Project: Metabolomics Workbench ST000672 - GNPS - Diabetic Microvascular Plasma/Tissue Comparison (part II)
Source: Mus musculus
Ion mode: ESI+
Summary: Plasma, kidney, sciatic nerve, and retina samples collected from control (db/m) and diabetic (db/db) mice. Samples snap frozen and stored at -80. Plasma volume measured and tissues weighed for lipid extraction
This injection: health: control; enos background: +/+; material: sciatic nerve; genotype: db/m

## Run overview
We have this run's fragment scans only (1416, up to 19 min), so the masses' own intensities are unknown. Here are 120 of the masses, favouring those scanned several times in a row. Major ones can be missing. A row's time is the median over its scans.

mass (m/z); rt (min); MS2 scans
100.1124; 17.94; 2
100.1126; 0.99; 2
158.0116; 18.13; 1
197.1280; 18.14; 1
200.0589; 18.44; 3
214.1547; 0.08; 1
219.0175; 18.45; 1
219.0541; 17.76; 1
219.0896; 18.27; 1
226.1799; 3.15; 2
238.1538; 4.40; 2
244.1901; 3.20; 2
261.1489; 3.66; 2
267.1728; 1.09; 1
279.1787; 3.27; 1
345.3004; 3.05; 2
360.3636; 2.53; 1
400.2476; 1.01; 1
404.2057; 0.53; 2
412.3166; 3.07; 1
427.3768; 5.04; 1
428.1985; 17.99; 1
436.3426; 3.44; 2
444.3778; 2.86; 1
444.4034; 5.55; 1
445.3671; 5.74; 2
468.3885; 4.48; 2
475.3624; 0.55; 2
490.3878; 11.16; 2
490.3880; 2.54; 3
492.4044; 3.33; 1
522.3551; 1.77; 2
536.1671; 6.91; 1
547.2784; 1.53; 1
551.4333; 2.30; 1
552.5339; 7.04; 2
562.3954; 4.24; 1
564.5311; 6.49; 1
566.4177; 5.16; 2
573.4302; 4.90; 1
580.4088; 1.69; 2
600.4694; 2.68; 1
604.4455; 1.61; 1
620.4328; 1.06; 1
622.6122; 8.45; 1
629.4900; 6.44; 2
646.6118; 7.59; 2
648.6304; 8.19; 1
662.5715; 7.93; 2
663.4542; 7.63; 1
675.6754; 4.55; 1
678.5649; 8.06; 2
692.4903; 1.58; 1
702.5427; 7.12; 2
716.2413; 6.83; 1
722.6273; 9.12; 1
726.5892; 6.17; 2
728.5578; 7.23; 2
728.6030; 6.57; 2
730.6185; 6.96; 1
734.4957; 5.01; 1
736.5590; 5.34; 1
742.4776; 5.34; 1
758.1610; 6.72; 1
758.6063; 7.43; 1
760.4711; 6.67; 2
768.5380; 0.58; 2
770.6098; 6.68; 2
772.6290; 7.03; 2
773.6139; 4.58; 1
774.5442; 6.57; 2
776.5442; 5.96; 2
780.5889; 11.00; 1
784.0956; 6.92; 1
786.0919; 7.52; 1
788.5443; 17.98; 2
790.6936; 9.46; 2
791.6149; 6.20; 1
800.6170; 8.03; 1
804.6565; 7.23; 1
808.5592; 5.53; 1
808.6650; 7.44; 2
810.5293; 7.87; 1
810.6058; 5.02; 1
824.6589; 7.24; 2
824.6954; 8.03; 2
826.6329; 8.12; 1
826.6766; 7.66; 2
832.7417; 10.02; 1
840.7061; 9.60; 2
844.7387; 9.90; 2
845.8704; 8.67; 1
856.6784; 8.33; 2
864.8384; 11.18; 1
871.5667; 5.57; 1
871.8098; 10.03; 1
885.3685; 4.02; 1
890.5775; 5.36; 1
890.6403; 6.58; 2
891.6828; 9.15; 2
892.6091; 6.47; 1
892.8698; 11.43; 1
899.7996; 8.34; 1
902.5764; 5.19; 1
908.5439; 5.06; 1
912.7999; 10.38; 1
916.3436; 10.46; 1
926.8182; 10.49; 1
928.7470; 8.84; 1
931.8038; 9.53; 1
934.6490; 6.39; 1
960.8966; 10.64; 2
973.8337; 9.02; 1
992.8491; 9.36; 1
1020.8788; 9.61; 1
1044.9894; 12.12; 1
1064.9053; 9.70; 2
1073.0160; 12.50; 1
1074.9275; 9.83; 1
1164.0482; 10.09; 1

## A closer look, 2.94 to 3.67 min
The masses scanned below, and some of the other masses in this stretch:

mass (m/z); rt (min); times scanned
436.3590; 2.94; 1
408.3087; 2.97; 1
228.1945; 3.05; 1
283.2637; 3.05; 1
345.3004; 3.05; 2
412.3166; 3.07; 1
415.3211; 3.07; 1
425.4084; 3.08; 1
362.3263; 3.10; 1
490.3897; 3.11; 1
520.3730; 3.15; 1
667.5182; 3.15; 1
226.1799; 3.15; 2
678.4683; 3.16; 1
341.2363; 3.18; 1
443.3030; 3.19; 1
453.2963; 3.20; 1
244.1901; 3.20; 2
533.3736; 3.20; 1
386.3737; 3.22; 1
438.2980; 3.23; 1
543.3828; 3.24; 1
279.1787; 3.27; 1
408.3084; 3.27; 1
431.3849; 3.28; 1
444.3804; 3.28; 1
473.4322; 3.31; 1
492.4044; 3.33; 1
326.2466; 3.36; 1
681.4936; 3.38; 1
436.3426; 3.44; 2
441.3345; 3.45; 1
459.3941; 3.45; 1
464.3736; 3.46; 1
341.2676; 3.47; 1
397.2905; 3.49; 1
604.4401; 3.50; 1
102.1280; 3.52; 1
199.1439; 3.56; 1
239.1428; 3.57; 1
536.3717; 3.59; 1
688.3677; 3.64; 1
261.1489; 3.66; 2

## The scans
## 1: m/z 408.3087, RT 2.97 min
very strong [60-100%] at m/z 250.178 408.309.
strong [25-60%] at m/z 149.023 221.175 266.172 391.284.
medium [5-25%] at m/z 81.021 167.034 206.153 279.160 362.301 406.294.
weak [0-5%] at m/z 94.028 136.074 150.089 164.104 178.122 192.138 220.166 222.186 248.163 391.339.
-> Formula candidates: C22H43NNaO4+ 0.12. Losses from the precursor: NH3 to 391.284.

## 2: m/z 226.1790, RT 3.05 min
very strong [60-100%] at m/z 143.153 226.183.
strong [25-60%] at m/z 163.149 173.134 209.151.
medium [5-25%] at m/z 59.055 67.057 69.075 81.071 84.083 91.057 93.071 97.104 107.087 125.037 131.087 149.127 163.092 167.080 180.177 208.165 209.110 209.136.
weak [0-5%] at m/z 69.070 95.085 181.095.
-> By mass alone: 69.070 C5H9+.

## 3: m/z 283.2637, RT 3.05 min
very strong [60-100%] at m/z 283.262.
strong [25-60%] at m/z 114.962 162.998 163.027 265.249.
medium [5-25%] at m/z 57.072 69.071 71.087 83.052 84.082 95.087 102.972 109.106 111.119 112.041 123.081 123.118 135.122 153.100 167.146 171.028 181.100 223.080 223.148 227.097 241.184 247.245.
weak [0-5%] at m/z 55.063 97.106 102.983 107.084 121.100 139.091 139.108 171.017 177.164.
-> By mass alone: 123.118 C9H15+, 95.087 C7H11+, 71.087 C5H11+.

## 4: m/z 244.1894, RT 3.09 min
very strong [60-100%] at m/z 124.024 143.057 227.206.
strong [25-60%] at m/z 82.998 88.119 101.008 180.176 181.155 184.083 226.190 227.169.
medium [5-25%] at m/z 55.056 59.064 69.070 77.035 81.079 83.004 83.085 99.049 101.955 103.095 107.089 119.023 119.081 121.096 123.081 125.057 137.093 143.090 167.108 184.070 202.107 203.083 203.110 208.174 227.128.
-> Ion formula C13H26NO3+; adduct and structure open. This scan alone may not settle the call. Much of the strong signal is not assigned to this ion.

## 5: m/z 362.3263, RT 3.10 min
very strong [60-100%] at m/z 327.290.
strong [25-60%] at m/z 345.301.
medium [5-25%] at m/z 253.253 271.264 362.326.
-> Probably MG 17:0, C20H40O4, as [M+NH4]+. Estimated probability 0.83.
Peak assignments: m/z 362.326 precursor; m/z 345.301 C20H41O4+; m/z 327.290 C20H39O3+; m/z 271.264 C17H35O2+; m/z 253.253 C17H33O+

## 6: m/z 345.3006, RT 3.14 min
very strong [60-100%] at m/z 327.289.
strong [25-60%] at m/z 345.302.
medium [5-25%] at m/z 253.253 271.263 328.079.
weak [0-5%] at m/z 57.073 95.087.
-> Elutes with scan 5, and together they fit one molecule, C20H40O4, as [M+NH4]+ there and [M+H]+ here. Tentatively the lipid MG 17:0 (C20H40O4, [M+H]+). Estimated probability 0.62.
Peak assignments: m/z 345.302 precursor; m/z 327.289 C20H39O3+; m/z 271.263 C17H35O2+; m/z 253.253 C17H33O+

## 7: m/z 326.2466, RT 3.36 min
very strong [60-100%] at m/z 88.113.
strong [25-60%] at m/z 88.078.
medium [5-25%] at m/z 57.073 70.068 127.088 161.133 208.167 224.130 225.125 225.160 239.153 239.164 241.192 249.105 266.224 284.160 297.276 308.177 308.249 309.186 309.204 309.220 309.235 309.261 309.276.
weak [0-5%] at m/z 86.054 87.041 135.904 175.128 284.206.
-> Formula candidates: C22H32NO+ 0.10. Losses from the precursor: NH3 to 309.220. By mass alone: 161.133 C12H17+, 127.088 C6H11N2O+, 88.113 C5H14N+.

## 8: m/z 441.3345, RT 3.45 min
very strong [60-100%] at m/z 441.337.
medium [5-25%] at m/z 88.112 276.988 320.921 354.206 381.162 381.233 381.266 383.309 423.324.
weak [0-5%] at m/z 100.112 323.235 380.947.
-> Losses from the precursor: H2O to 423.324. By mass alone: 100.112 C6H14N+, 88.112 C5H14N+.

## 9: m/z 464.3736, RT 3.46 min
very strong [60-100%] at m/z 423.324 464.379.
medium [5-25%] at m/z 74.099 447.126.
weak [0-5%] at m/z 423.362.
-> Likely siloxane background ion. This scan alone may not settle the call. Estimated probability 0.90.

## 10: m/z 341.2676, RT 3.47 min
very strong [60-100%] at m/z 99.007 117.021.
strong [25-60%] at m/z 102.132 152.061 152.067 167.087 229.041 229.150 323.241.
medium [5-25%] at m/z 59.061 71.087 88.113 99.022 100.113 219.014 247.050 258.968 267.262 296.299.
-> Ion C20H37O4+, likely [M+H]+ of C20H36O4; structure open.

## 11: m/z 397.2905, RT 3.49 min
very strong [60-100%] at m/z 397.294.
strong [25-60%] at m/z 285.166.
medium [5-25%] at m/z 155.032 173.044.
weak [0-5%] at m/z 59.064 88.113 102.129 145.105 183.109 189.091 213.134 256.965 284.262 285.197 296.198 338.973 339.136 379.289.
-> By mass alone: 102.129 C6H16N+, 88.113 C5H14N+.

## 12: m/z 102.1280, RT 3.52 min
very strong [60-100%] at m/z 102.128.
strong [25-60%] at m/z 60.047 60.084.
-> Ion formula probably C6H16N+.

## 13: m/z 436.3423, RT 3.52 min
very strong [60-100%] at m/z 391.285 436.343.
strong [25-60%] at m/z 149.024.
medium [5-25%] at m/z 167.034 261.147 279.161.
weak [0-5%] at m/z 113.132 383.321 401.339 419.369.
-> Ion C26H46NO4+, likely [M+NH4]+ of C26H42O4; structure open. Estimated probability 0.94. Class: Benzene and substituted derivatives.
Peak assignments: m/z 436.343 precursor; m/z 391.285 C24H39O4+; m/z 279.161 C16H23O4+; m/z 167.034 C8H7O4+; m/z 149.024 C8H5O3+; m/z 113.132 C8H17+

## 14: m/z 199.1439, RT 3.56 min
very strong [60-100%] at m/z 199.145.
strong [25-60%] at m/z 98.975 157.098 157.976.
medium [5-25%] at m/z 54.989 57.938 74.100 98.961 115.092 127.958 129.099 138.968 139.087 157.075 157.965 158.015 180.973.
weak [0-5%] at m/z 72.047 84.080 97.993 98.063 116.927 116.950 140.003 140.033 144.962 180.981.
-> Ion formula probably C10H19N2O2+. The call may need more than this one scan.

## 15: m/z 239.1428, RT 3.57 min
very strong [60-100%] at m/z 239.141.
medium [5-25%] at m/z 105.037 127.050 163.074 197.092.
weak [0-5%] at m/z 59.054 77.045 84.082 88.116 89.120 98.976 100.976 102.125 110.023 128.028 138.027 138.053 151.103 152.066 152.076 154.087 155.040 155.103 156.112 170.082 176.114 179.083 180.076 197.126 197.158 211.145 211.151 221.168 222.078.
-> No annotation.

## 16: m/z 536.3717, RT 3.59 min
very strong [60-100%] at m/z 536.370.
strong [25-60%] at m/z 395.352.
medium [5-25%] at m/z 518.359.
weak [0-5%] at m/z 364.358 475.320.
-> Lipid: LPE 22:1 (C27H54NO7P, [M+H]+).
Peak assignments: m/z 536.370 precursor; m/z 518.359 C27H53NO6P+; m/z 475.320 C25H48O6P+; m/z 395.352 C25H47O3+; m/z 364.358 C24H46NO+

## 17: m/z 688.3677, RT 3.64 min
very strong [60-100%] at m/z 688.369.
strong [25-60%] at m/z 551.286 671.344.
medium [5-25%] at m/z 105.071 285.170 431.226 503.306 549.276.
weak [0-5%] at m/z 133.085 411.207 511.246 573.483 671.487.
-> Formula candidates: C29H58N3O13S+ 0.09. Losses from the precursor: NH3 to 671.344. By mass alone: 105.071 C8H9+.

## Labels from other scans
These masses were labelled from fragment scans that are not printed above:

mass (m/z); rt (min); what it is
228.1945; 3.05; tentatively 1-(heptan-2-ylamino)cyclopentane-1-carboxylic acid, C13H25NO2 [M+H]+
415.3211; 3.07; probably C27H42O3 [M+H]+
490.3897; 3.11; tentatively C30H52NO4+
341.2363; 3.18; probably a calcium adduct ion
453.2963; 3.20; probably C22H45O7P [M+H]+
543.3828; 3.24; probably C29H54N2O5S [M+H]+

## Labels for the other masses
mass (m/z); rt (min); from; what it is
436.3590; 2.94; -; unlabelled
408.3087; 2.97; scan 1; unlabelled
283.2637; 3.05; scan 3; unlabelled
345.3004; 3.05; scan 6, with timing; probably [M+H]+ of the molecule that gives 362.3263 (likely MG 17:0)
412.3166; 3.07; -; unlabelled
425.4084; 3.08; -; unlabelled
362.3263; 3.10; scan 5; likely MG 17:0, C20H40O4 [M+NH4]+
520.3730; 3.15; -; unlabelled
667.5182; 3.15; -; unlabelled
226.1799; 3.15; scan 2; unlabelled
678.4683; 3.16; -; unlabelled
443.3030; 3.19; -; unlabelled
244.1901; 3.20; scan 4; probably C13H26NO3+ (the spectrum may be mixed)
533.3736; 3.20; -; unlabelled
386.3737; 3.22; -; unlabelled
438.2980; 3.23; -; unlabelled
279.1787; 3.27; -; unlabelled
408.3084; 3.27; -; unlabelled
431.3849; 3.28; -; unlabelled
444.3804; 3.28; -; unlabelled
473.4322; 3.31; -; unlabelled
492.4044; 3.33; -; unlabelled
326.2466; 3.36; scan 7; unlabelled
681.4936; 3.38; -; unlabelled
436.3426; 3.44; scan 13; probably C26H42O4 [M+NH4]+
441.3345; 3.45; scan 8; unlabelled
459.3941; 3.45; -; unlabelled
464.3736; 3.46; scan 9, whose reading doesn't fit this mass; unlabelled
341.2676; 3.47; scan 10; probably C20H36O4 [M+H]+
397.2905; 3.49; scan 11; unlabelled
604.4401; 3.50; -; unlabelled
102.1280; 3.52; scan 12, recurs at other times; tentatively C6H16N+ (perhaps background, or a peak's tail)
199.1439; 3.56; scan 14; tentatively C10H19N2O2+
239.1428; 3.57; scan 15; unlabelled
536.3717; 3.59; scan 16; LPE 22:1, C27H54NO7P [M+H]+
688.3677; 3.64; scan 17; unlabelled
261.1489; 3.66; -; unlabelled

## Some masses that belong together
- At 3.10 min, 2 masses probably come from one molecule, likely MG 17:0 (C20H40O4): 362.3263 [M+NH4]+ and 345.3004 [M+H]+.